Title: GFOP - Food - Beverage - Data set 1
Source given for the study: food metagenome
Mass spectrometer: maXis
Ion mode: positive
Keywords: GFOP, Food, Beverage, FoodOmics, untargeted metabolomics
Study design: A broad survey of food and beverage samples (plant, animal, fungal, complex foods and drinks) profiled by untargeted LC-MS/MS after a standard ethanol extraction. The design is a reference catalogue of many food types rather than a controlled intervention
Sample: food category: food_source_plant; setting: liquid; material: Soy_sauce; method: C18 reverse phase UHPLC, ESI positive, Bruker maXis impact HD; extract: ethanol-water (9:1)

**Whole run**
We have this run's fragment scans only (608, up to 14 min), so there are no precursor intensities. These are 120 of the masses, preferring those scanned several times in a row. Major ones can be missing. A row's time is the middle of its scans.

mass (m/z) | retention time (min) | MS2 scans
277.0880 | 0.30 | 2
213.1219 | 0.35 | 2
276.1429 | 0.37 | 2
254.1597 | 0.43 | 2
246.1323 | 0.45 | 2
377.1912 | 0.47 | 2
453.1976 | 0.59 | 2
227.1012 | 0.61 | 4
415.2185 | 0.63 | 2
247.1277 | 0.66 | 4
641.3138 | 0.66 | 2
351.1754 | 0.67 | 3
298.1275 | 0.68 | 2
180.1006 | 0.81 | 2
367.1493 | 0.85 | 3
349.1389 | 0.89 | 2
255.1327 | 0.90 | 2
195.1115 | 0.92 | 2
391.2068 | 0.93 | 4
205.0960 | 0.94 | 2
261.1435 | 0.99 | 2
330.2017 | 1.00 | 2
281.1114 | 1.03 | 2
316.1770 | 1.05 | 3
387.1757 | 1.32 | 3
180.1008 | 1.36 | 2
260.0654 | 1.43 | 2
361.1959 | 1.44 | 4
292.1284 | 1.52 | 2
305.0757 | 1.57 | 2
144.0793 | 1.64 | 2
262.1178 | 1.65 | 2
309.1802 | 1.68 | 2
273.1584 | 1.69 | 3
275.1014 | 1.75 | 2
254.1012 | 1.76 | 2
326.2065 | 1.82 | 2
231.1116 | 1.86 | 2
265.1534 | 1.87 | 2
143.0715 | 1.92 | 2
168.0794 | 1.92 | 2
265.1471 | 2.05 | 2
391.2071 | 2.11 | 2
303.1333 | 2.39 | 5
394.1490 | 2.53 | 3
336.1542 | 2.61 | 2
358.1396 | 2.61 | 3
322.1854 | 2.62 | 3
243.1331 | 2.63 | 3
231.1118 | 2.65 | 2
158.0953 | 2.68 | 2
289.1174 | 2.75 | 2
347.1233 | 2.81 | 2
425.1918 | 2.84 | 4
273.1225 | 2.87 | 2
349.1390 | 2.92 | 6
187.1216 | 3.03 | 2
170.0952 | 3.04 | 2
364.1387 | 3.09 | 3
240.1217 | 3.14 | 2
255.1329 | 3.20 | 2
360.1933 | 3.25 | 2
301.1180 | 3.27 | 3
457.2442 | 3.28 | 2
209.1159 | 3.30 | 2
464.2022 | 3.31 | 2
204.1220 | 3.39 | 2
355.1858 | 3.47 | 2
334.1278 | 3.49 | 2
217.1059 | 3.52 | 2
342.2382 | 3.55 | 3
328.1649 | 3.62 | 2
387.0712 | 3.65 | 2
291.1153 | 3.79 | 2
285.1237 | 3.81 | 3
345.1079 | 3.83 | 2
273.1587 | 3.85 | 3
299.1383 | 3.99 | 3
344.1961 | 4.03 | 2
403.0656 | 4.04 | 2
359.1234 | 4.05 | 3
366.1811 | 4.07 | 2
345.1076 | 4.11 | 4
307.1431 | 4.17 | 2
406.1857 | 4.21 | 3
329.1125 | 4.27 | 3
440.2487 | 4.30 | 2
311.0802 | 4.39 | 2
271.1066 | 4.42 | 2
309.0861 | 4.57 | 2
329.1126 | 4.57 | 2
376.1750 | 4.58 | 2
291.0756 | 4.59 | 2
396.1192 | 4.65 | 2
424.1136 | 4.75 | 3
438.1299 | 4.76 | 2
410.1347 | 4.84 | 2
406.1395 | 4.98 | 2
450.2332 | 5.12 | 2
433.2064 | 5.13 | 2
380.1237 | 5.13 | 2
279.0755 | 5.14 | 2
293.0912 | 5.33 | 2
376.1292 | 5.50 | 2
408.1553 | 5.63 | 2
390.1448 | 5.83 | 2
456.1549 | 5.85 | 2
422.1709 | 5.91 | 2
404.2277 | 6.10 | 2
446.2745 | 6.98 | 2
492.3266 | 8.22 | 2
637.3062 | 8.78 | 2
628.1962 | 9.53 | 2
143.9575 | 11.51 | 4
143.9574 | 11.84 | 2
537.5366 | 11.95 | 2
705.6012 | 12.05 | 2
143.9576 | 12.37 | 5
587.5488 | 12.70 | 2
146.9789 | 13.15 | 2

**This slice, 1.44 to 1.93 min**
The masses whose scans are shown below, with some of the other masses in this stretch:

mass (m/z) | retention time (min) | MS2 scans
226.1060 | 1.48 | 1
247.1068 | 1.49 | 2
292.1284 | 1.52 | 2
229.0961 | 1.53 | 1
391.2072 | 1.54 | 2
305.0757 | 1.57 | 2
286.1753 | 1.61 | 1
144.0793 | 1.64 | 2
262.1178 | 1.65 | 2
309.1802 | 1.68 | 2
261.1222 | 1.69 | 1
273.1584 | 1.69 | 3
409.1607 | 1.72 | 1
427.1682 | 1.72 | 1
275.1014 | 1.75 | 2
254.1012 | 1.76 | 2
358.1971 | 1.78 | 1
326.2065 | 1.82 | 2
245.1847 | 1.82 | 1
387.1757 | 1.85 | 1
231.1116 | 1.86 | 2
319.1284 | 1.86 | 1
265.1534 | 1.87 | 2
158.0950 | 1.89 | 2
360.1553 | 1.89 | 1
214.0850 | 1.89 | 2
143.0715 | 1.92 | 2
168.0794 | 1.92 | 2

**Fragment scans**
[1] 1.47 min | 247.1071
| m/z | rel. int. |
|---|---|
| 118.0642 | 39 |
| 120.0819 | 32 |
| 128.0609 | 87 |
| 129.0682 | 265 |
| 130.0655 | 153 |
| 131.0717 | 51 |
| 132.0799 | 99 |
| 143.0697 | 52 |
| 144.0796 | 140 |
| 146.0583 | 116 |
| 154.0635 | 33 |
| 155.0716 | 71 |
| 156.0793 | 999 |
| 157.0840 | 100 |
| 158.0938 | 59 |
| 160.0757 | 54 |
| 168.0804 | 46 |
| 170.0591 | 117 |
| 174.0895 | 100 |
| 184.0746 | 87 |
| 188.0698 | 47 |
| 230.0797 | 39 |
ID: C13H15N2O3+; most likely C13H14N2O3 as [M+H]+. No structure assigned.
Peak assignments:
m/z 129.0682 C10H9+
m/z 132.0799 C9H10N+
m/z 143.0697 C7H11O3+
m/z 144.0796 C10H10N+
m/z 146.0583 C9H8NO+
m/z 156.0793 C11H10N+ loss of C2H5NO3
m/z 168.0804 C12H10N+ loss of CH5NO3
m/z 170.0591 C11H8NO+ loss of C2H7NO2
m/z 174.0895 C11H12NO+ loss of C2H3NO2
m/z 188.0698 C11H10NO2+ loss of C2H5NO
Structure candidates for C13H14N2O3 [M+H]+, most likely first:
O=C(O)C1Cc2c([nH]c3ccccc23)C(CO)N1 38%
3-(2-acetyl-1H-indol-3-yl)-2-aminopropanoic acid, CC(=O)c1[nH]c2ccccc2c1CC(N)C(=O)O 4%
3-(3-acetylindol-3-yl)-2-aminopropanoic acid, CC(=O)C1(CC(N)C(=O)O)C=Nc2ccccc21 3%
something else 55%

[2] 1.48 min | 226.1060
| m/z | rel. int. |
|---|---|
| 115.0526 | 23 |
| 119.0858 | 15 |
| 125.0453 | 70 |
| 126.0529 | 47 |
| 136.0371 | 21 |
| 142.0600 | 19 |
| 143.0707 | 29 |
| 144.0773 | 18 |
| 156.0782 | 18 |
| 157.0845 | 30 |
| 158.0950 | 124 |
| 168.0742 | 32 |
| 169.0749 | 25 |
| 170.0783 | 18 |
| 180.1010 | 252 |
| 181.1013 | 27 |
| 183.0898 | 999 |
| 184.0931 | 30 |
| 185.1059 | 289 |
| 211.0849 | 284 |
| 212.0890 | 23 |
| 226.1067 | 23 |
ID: Composition C11H16NO4+; not identified further. A better scan would help confirm this.

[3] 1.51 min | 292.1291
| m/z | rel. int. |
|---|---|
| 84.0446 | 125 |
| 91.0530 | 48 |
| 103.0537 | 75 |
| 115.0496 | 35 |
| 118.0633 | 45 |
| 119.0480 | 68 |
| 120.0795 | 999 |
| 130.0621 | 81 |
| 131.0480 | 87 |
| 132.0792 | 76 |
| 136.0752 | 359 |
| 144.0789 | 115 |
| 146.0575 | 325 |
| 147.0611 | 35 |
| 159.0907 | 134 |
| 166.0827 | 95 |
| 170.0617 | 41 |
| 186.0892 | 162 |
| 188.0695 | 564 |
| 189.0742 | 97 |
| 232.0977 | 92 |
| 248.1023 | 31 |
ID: Composition C14H18N3O4+; not identified further. Class: Carboxylic acids and derivatives. A better scan would help confirm this.
Peak assignments:
m/z 84.0446 C4H6NO+
m/z 91.0530 C7H7+
m/z 103.0537 C8H7+
m/z 118.0633 C8H8N+
m/z 119.0480 C8H7O+
m/z 120.0795 C8H10N+
m/z 131.0480 C9H7O+
m/z 132.0792 C9H10N+
m/z 136.0752 C8H10NO+
m/z 144.0789 C10H10N+
m/z 159.0907 C10H11N2+
m/z 186.0892 C12H12NO+
m/z 188.0695 C11H10NO2+

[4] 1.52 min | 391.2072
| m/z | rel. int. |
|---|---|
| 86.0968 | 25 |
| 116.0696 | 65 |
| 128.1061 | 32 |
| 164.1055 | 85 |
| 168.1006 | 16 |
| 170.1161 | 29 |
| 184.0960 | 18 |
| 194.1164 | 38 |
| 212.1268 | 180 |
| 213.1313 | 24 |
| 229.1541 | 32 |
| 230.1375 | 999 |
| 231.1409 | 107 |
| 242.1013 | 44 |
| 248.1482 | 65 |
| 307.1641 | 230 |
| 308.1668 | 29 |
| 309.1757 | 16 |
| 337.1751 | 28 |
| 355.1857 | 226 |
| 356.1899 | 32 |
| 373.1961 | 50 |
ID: C17H31N2O8+; most likely C17H30N2O8 as [M+H]+. No structure assigned. Class: Carboxylic acids and derivatives.
Peak assignments:
m/z 116.0696 C5H10NO2+
m/z 164.1055 C10H14NO+
m/z 212.1268 C11H18NO3+
m/z 230.1375 C11H20NO4+
m/z 242.1013 C11H16NO5+
m/z 248.1482 C11H22NO5+
m/z 307.1641 C16H23N2O4+
m/z 355.1857 C17H27N2O6+ loss of 2 H2O
m/z 373.1961 C17H29N2O7+ loss of H2O
Structure candidates for C17H30N2O8 [M+H]+, most likely first:
CC(C)CC(NCC(=O)C(O)C(O)C(O)CO)C(=O)N1CCCC1C(=O)O (in silico) 17%
CCC(C)C(NCC(=O)C(O)C(O)C(O)CO)C(=O)N1CCCC1C(=O)O (in silico) 3%
something else 80%

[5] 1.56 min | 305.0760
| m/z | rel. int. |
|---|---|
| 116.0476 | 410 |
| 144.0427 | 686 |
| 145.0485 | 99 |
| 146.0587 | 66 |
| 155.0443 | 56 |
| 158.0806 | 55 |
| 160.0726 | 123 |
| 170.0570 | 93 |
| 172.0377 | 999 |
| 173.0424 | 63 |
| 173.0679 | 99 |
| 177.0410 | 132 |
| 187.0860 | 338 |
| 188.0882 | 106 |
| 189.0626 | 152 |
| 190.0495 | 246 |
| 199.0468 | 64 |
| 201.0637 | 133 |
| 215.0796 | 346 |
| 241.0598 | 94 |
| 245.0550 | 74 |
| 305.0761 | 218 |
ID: C14H13N2O6+; most likely C14H12N2O6 as [M+H]+. No structure assigned. Class: Carboxylic acids and derivatives.
Peak assignments:
m/z 116.0476 C8H6N+
m/z 144.0427 C9H6NO+
m/z 146.0587 C9H8NO+
m/z 155.0443 C6H7N2O3+
m/z 172.0377 C10H6NO2+
m/z 177.0410 C9H7NO3+•
m/z 187.0860 C11H11N2O+
m/z 190.0495 C10H8NO3+
m/z 201.0637 C11H9N2O2+
m/z 215.0796 C12H11N2O2+ loss of C2H2O4
m/z 241.0598 C13H9N2O3+ loss of CH2O2 + H2O
m/z 245.0550 C12H9N2O4+ loss of C2H4O2
m/z 305.0761 C14H13N2O6+ (precursor)
Structure candidates for C14H12N2O6 [M+H]+, most likely first:
2-(2-oxo-1,2-dihydroquinoline-4-carboxamido)succinic acid, O=C(O)CC(NC(=O)c1cc(O)nc2ccccc12)C(=O)O 25%
something else 75%

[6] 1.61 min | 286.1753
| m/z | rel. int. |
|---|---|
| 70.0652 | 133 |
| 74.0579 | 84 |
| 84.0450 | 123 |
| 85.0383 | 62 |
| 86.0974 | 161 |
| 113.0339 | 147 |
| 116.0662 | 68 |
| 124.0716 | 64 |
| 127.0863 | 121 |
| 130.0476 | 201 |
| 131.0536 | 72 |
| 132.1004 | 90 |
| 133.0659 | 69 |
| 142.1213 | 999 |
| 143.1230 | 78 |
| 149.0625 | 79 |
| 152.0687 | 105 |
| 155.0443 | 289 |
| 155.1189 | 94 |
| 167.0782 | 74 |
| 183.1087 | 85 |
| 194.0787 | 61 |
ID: Tentative composition C13H24N3O4+. The call may need more than this one scan.
Peak assignments:
m/z 70.0652 C4H8N+
m/z 85.0383 C3H5N2O+
m/z 113.0339 C4H5N2O2+
m/z 127.0863 C6H11N2O+
m/z 132.1004 C6H14NO2+
m/z 142.1213 C8H16NO+
m/z 152.0687 C8H10NO2+
m/z 155.0443 C6H7N2O3+
m/z 194.0787 C10H12NO3+

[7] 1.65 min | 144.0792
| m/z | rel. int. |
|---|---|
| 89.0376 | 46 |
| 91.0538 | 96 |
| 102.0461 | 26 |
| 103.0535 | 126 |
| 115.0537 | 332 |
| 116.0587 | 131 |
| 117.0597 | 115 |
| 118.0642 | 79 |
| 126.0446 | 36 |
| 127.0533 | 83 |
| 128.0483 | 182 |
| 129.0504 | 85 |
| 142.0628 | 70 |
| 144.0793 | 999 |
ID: Composition C10H10N+; not identified further. Class: Indoles and derivatives.
Peak assignments:
m/z 89.0376 C7H5+ loss of C3H5N
m/z 91.0538 C7H7+ loss of C3H3N
m/z 103.0535 C8H7+ loss of C2H3N
m/z 115.0537 C9H7+ loss of CH3N
m/z 118.0642 C8H8N+ loss of C2H2
m/z 126.0446 C10H6+•
m/z 127.0533 C10H7+ loss of NH3
m/z 128.0483 C9H6N+ loss of CH4
m/z 144.0793 C10H10N+ (precursor)

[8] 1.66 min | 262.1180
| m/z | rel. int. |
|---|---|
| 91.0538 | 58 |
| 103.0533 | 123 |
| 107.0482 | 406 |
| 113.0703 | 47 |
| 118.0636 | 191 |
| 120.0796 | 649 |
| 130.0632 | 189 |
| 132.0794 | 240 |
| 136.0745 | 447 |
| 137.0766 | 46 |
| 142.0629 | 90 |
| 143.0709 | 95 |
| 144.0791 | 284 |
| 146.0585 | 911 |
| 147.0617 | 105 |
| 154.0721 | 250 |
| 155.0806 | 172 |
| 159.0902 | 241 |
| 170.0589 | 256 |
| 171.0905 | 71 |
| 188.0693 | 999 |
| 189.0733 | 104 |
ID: Likely Glycyl-tryptophan, NCC(=O)NC(Cc1c[nH]c2ccccc12)C(=O)O or a close isomer (C13H15N3O3, [M+H]+). Class: Carboxylic acids and derivatives.
Peak assignments:
m/z 91.0538 C7H7+
m/z 103.0533 C8H7+
m/z 107.0482 C7H7O+
m/z 113.0703 C5H9N2O+
m/z 118.0636 C8H8N+
m/z 120.0796 C8H10N+
m/z 130.0632 C9H8N+
m/z 132.0794 C9H10N+
m/z 136.0745 C8H10NO+
m/z 142.0629 C10H8N+
m/z 144.0791 C10H10N+
m/z 146.0585 C9H8NO+
m/z 154.0721 C7H10N2O2+•
m/z 155.0806 C7H11N2O2+
m/z 159.0902 C10H11N2+
m/z 170.0589 C11H8NO+ loss of C2H8N2O2
m/z 171.0905 C11H11N2+ loss of C2H5NO3
m/z 188.0693 C11H10NO2+ loss of C2H6N2O

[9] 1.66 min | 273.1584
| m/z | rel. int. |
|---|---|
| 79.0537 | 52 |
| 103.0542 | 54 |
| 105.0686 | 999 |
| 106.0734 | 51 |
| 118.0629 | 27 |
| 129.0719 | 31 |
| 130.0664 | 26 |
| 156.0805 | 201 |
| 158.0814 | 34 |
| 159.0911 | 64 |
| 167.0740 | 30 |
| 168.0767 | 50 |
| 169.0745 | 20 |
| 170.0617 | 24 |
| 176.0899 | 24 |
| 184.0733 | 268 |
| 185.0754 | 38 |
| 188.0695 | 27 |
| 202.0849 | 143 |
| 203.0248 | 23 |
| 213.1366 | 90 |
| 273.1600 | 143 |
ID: Tentative composition C16H21N2O2+.
Peak assignments:
m/z 79.0537 C6H7+
m/z 103.0542 C8H7+
m/z 105.0686 C8H9+
m/z 156.0805 C11H10N+
m/z 159.0911 C10H11N2+
m/z 202.0849 C12H12NO2+ loss of C4H9N
m/z 213.1366 C14H17N2+ loss of C2H4O2
m/z 273.1600 C16H21N2O2+ (precursor)

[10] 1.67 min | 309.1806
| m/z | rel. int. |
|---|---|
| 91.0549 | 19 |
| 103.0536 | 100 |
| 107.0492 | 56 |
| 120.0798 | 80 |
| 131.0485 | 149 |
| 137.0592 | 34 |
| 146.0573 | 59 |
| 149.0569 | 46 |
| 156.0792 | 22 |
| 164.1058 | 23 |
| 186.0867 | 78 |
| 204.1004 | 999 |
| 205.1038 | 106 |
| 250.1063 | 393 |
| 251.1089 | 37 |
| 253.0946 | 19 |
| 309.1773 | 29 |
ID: C16H25N2O4+; most likely C16H25N2O4 as [M]+. No structure assigned.
Peak assignments:
m/z 103.0536 C8H7+
m/z 107.0492 C7H7O+
m/z 120.0798 C8H10N+
m/z 131.0485 C9H7O+
m/z 204.1004 C12H14NO2+
m/z 250.1063 C13H16NO4+ loss of C3H9N
m/z 309.1773 C16H25N2O4+ (precursor)
Structure candidates for C16H25N2O4 [M]+, most likely first:
C[N+](C)(C)CC(O)CC(=O)NC(Cc1ccccc1)C(=O)O (in silico) 21%
something else 79%

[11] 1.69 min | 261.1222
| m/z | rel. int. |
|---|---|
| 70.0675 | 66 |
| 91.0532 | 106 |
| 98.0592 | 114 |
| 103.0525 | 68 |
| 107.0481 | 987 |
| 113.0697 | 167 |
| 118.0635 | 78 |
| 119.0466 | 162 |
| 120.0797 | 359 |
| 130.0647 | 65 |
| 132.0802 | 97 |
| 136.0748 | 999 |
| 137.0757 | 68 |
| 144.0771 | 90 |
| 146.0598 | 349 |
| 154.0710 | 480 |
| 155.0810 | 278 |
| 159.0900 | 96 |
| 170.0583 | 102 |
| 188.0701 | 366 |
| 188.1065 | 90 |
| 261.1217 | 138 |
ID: cyclo(tyrosyl-prolyl), O=C1NC(Cc2ccc(O)cc2)C(=O)N2CCCC12 or a close isomer (C14H16N2O3, [M+H]+). Class: Carboxylic acids and derivatives.
Peak assignments:
m/z 91.0532 C7H7+
m/z 98.0592 C5H8NO+
m/z 103.0525 C8H7+
m/z 107.0481 C7H7O+
m/z 113.0697 C5H9N2O+
m/z 118.0635 C8H8N+
m/z 120.0797 C8H10N+
m/z 130.0647 C9H8N+
m/z 132.0802 C9H10N+
m/z 136.0748 C8H10NO+
m/z 146.0598 C9H8NO+
m/z 155.0810 C7H11N2O2+
m/z 159.0900 C10H11N2+
m/z 170.0583 C11H8NO+ loss of C3H9NO2
m/z 188.0701 C11H10NO2+ loss of C3H7NO
m/z 188.1065 C12H14NO+ loss of C2H3NO2
m/z 261.1217 C14H17N2O3+ (precursor)

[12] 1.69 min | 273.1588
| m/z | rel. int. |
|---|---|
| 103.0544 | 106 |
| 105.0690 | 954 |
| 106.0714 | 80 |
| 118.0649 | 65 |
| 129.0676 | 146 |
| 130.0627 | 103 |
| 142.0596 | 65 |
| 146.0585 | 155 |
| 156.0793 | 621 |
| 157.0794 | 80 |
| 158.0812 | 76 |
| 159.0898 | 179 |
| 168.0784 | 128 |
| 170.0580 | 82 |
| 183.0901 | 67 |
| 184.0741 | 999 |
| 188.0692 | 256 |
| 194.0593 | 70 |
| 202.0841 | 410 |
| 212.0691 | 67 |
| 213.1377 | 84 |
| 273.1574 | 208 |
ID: Tentative formulas, best first: C16H21N2O2+ 0.64. The first would be C16H20N2O2 as [M+H]+. Assuming C16H21N2O2+: assigned product ions: 213.1377 C14H17N2+, 202.0841 C12H12NO2+, 188.0692 C11H10NO2+, 183.0901 C12H11N2+, 170.0580 C11H8NO+, 168.0784 C12H10N+, 159.0898 C10H11N2+, 156.0793 C11H10N+, 146.0585 C9H8NO+, 118.0649 C8H8N+, 105.0690 C8H9+, 103.0544 C8H7+. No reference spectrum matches.

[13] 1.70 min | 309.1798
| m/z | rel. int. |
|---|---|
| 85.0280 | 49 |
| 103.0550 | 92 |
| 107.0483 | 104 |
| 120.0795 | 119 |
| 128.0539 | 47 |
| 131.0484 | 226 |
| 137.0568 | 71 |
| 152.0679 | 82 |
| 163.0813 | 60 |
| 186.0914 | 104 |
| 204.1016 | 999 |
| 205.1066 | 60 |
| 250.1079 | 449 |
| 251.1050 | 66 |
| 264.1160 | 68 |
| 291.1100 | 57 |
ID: Tentative composition C16H25N2O4+. The call may need more than this one scan.
Peak assignments:
m/z 85.0280 C4H5O2+
m/z 107.0483 C7H7O+
m/z 120.0795 C8H10N+
m/z 131.0484 C9H7O+
m/z 204.1016 C12H14NO2+
Structure candidates for C16H25N2O4 [M]+, most likely first:
C[N+](C)(C)CC(O)CC(=O)NC(Cc1ccccc1)C(=O)O (in silico) 12%
something else 88%

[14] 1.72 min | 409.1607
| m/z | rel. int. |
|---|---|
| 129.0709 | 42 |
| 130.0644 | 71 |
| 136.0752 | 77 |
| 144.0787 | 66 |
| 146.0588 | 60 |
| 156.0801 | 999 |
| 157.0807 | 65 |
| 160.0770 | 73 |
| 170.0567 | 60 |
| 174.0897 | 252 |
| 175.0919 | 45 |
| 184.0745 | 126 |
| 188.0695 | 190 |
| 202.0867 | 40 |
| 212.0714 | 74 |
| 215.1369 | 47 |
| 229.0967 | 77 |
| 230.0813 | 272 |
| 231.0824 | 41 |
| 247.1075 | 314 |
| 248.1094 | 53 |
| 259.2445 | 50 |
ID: Neutral losses: C6H10O5 to 247.1075. Small ions: 156.0801 C11H10N+, 136.0752 C8H10NO+, 130.0644 C9H8N+. Formula: undetermined. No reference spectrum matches.

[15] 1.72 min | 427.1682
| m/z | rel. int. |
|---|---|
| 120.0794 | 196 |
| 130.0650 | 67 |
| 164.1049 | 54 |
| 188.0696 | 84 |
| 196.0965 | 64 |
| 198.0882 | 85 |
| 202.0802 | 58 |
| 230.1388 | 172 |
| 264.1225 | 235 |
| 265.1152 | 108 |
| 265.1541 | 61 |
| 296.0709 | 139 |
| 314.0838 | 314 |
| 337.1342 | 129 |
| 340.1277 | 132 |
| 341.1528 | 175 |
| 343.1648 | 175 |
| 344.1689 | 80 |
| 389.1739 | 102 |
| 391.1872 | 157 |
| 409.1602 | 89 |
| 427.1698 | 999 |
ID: Neutral losses: C6H10O5 to 265.1152. Small ions: 130.0650 C9H8N+, 120.0794 C8H10N+. Formula: undetermined. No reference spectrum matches.

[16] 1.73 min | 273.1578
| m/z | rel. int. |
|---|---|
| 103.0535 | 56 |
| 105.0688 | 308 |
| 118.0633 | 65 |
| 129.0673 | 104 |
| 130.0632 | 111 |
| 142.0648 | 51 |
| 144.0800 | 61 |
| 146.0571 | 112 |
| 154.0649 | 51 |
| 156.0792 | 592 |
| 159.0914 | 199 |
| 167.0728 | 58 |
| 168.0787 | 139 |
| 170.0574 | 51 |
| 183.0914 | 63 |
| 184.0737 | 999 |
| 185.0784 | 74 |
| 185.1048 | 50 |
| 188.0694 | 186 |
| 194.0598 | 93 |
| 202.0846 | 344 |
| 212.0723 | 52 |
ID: Small ions: 156.0792 C11H10N+, 144.0800 C10H10N+, 142.0648 C10H8N+, 105.0688 C8H9+, 103.0535 C8H7+. Tentative formulas, best first: C16H21N2O2+ 0.37. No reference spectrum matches.

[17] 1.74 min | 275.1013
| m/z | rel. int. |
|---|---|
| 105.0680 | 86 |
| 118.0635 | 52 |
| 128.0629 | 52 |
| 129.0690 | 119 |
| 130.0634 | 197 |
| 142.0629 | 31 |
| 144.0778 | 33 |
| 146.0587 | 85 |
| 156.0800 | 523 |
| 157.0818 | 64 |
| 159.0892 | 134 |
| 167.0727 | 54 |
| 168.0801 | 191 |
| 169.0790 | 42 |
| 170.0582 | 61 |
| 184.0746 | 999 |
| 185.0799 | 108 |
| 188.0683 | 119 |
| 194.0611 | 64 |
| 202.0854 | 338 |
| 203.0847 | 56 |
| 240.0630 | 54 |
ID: Tentative formulas, best first: C14H15N2O4+ 0.76. The first would be C14H14N2O4 as [M+H]+. Assuming C14H15N2O4+: assigned ions: 240.0630 C14H10NO3+, 202.0854 C12H12NO2+, 188.0683 C11H10NO2+, 184.0746 C12H10NO+, 170.0582 C11H8NO+, 168.0801 C12H10N+, 156.0800 C11H10N+, 146.0587 C9H8NO+, 130.0634 C9H8N+, 129.0690 C10H9+, 118.0635 C8H8N+, 105.0680 C8H9+. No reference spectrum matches.

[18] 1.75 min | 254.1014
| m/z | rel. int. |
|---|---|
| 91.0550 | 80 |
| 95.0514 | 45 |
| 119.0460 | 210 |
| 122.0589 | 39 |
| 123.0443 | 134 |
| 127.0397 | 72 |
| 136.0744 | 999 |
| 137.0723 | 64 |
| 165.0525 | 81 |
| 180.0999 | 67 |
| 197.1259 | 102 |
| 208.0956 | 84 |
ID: [M+H]+ of C12H15NO5; best candidate, uncertain: N-Lactoyl-tyrosine (N-Lac-Tyr), CC(O)C(=O)NC(Cc1ccc(O)cc1)C(=O)O. Class: Carboxylic acids and derivatives.
Peak assignments:
m/z 136.0744 C8H10NO+
m/z 165.0525 C9H9O3+ loss of C3H7NO2
m/z 180.0999 C10H14NO2+ loss of C2H2O3
m/z 208.0956 C11H14NO3+ loss of CH2O2
Structure candidates for C12H15NO5 [M+H]+, most likely first:
N-Lactoyl-tyrosine (N-Lac-Tyr), CC(O)C(=O)NC(Cc1ccc(O)cc1)C(=O)O 65%
something else 35%

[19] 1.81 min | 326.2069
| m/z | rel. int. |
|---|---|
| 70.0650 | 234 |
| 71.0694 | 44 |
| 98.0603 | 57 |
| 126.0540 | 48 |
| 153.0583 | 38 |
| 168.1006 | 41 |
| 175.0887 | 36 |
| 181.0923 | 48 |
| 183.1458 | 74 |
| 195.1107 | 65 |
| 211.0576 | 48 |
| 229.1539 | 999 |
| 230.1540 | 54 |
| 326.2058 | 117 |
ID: Tentatively Pro-Pro-Ile, CCC(C)C(NC(=O)C1CCCN1C(=O)C1CCCN1)C(=O)O or a related isomer (C16H27N3O4, [M+H]+). Class: Polypeptides.
Peak assignments:
m/z 70.0650 C4H8N+
m/z 98.0603 C5H8NO+
m/z 126.0540 C6H8NO2+
m/z 168.1006 C9H14NO2+
m/z 195.1107 C10H15N2O2+
m/z 229.1539 C11H21N2O3+ loss of C5H7NO
m/z 326.2058 C16H28N3O4+ (precursor)
Structure candidates for C16H27N3O4 [M+H]+, most likely first:
Pro-Pro-Ile, CCC(C)C(NC(=O)C1CCCN1C(=O)C1CCCN1)C(=O)O 9%
Pro-Pro-Leu, CC(C)CC(NC(=O)C1CCCN1C(=O)C1CCCN1)C(=O)O 8%
something else 83%

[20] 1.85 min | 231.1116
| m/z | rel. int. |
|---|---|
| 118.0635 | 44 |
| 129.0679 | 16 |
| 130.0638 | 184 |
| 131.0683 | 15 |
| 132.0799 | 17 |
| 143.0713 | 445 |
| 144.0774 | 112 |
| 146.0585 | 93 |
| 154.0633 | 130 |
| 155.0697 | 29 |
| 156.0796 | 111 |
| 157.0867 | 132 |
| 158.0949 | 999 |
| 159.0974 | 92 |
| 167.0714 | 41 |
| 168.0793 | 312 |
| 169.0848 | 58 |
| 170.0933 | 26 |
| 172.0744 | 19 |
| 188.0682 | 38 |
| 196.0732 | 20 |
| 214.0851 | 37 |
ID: Neutral formula C13H14N2O2 ([M+H]+); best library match Tetrahydroharman-3-carboxylic acid, SMILES CC1NC(C(=O)O)Cc2c1[nH]c1ccccc21. No standard was run, so an isomer is possible. Class: Alkaloids and derivatives / Harmala alkaloids.
Peak assignments:
m/z 118.0635 C8H8N+
m/z 130.0638 C9H8N+ indolylmethyl (quinolinium)
m/z 143.0713 C10H9N+•
m/z 146.0585 C9H8NO+ loss of C4H7NO
m/z 154.0633 C11H8N+ loss of C2H7NO2
m/z 156.0796 C11H10N+ loss of C2H5NO2
m/z 157.0867 C11H11N+•
m/z 158.0949 C11H12N+ loss of C2H3NO2
m/z 168.0793 C12H10N+ loss of CH5NO2
m/z 188.0682 C11H10NO2+ loss of C2H5N
m/z 196.0732 C13H10NO+ loss of H2O + NH3
m/z 214.0851 C13H12NO2+ loss of NH3

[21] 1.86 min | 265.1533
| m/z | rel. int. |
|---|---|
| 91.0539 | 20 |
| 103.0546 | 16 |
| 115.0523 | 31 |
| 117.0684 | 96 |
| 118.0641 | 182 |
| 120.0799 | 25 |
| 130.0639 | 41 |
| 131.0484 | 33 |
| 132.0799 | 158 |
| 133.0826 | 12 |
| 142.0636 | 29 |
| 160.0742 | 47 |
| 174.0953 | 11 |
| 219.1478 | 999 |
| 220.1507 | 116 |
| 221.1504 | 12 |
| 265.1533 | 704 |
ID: C14H21N2O3+; most likely C14H20N2O3 as [M+H]+. No structure assigned.
Peak assignments:
m/z 117.0684 C9H9+
m/z 118.0641 C8H8N+
m/z 130.0639 C9H8N+
m/z 132.0799 C9H10N+
m/z 160.0742 C10H10NO+
m/z 219.1478 C13H19N2O+ loss of CH2O2
m/z 265.1533 C14H21N2O3+ (precursor)

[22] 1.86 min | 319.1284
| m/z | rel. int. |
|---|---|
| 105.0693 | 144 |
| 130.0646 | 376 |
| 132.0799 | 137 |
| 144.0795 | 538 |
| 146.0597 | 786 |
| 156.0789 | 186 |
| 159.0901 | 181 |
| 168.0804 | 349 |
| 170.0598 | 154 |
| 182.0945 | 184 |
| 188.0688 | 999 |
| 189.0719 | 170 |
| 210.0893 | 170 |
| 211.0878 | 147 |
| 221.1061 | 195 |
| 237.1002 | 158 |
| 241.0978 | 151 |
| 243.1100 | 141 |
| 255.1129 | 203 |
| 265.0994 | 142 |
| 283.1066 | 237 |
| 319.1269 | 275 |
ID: C16H19N2O5+; most likely C16H18N2O5 as [M+H]+. No structure assigned.
Peak assignments:
m/z 105.0693 C8H9+
m/z 130.0646 C9H8N+
m/z 132.0799 C9H10N+
m/z 144.0795 C10H10N+
m/z 146.0597 C9H8NO+
m/z 156.0789 C11H10N+
m/z 159.0901 C10H11N2+
m/z 168.0804 C12H10N+
m/z 170.0598 C11H8NO+
m/z 182.0945 C13H12N+
m/z 188.0688 C11H10NO2+
m/z 210.0893 C14H12NO+
m/z 221.1061 C15H13N2+
m/z 237.1002 C15H13N2O+
m/z 243.1100 C14H15N2O2+ loss of C2H4O3
m/z 283.1066 C16H15N2O3+ loss of 2 H2O
m/z 319.1269 C16H19N2O5+ (precursor)
Structure candidates for C16H18N2O5 [M+H]+, most likely first:
O=C(O)CCCC(=O)NC(Cc1c[nH]c2ccccc12)C(=O)O (in silico) 10%
C=C(C(=O)NC(Cc1c[nH]c2ccccc12)C(=O)O)C(O)CO (in silico) 3%
something else 87%

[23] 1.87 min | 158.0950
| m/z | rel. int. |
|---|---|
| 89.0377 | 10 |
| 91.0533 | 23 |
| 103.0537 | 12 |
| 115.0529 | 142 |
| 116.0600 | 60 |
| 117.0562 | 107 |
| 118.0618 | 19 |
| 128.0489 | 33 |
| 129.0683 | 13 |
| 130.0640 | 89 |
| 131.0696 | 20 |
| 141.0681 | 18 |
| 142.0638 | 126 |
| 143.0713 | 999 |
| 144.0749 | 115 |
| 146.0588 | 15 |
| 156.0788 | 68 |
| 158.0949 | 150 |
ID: Composition C11H12N+; not identified further. May be an in-source fragment.
Peak assignments:
m/z 115.0529 C9H7+ loss of C2H5N
m/z 117.0562 C8H7N+•
m/z 130.0640 C9H8N+ loss of C2H4
m/z 142.0638 C10H8N+ loss of CH4
m/z 143.0713 C10H9N+•
m/z 158.0949 C11H12N+ (precursor)

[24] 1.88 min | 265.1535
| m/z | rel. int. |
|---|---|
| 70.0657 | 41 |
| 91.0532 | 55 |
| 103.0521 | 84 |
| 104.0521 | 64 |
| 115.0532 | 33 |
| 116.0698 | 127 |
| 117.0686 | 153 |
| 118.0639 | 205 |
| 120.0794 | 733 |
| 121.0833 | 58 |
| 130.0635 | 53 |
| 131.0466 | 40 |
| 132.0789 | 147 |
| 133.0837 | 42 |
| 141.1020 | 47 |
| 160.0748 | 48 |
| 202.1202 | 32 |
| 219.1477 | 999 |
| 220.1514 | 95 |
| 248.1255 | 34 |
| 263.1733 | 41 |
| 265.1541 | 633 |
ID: C14H21N2O3+; most likely C14H20N2O3 as [M+H]+. No structure assigned.
Peak assignments:
m/z 70.0657 C4H8N+
m/z 91.0532 C7H7+
m/z 116.0698 C5H10NO2+
m/z 117.0686 C9H9+
m/z 118.0639 C8H8N+
m/z 120.0794 C8H10N+
m/z 130.0635 C9H8N+
m/z 132.0789 C9H10N+
m/z 141.1020 C7H13N2O+
m/z 160.0748 C10H10NO+
m/z 219.1477 C13H19N2O+ loss of CH2O2
m/z 265.1541 C14H21N2O3+ (precursor)

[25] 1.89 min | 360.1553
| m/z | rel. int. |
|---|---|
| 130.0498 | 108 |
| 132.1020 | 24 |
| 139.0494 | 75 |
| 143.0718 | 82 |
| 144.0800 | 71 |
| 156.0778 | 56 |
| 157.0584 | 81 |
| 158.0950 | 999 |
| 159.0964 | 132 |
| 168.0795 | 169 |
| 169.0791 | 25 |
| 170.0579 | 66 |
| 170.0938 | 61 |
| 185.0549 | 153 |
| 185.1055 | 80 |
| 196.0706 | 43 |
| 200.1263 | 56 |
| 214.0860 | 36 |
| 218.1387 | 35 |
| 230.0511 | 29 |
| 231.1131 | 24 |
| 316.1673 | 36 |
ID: C18H22N3O5+; most likely C18H21N3O5 as [M+H]+. No structure assigned.
Peak assignments:
m/z 130.0498 C5H8NO3+
m/z 139.0494 C6H7N2O2+
m/z 144.0800 C10H10N+
m/z 157.0584 C6H9N2O3+
m/z 158.0950 C11H12N+
m/z 168.0795 C12H10N+
m/z 170.0579 C11H8NO+
m/z 185.0549 C7H9N2O4+
m/z 185.1055 C12H13N2+
m/z 196.0706 C8H10N3O3+
m/z 200.1263 C10H18NO3+
Structure candidates for C18H21N3O5 [M+H]+, most likely first:
CC1NC(C(=O)NC(CCC(=O)O)C(=O)O)Cc2c1[nH]c1ccccc21 (in silico) 22%
something else 78%

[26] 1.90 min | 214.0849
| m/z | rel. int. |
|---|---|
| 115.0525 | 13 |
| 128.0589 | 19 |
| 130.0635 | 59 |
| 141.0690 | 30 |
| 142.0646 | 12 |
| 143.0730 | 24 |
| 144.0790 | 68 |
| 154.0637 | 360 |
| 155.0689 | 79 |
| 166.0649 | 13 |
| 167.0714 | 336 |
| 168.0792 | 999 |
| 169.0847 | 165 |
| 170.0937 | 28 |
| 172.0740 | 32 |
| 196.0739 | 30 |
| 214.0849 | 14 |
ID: Elutes with scan 20, and together they fit one molecule, C13H14N2O2, as [M+H]+ there and [M+H-NH3]+ here. The ion is then C13H12NO2+.
Peak assignments:
m/z 130.0635 C9H8N+ loss of C4H4O2
m/z 144.0790 C10H10N+ loss of C3H2O2
m/z 154.0637 C11H8N+ loss of C2H4O2
m/z 167.0714 C12H9N+•
m/z 168.0792 C12H10N+ loss of CH2O2
m/z 214.0849 C13H12NO2+ (precursor)

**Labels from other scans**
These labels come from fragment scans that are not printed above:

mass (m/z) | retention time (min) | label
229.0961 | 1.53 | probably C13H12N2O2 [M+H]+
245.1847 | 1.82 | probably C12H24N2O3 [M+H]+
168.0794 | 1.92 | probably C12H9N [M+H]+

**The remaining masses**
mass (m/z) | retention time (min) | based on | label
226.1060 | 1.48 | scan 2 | probably C11H16NO4+
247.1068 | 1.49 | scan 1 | probably C13H14N2O3 [M+H]+
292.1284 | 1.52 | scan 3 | probably C14H18N3O4+
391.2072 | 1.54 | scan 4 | probably C17H30N2O8 [M+H]+
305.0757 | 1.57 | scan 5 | probably C14H12N2O6 [M+H]+
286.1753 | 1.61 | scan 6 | tentatively C13H24N3O4+
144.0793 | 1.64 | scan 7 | C10H10N+
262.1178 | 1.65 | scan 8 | likely Glycyl-tryptophan or an isomer, C13H15N3O3 [M+H]+
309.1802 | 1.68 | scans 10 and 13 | probably C16H25N2O4 [M]+
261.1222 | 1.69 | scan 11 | cyclo(tyrosyl-prolyl) or an isomer, C14H16N2O3 [M+H]+
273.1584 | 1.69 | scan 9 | tentatively C16H21N2O2+
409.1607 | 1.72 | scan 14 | unknown
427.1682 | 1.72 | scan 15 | unknown
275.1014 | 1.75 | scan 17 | unknown
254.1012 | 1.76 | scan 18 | tentatively N-Lactoyl-tyrosine (N-Lac-Tyr), C12H15NO5 [M+H]+
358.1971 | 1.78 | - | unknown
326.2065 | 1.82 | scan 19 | tentatively Pro-Pro-Ile or an isomer, C16H27N3O4 [M+H]+
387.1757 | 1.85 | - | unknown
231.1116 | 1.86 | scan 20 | putatively Tetrahydroharman-3-carboxylic acid, C13H14N2O2 [M+H]+
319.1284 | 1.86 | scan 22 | probably C16H18N2O5 [M+H]+
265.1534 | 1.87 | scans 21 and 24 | probably C14H20N2O3 [M+H]+
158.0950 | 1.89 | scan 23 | C11H12N+
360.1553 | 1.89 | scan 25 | probably C18H21N3O5 [M+H]+
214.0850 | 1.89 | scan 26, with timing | probably [M+H-NH3]+ of the molecule that gives 231.1116 (putatively Tetrahydroharman-3-carboxylic acid)
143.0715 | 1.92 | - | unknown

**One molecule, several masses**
- At 1.86 min, 2 masses probably come from one molecule, putatively Tetrahydroharman-3-carboxylic acid (C13H14N2O2): 231.1116 [M+H]+ and 214.0850 [M+H-NH3]+.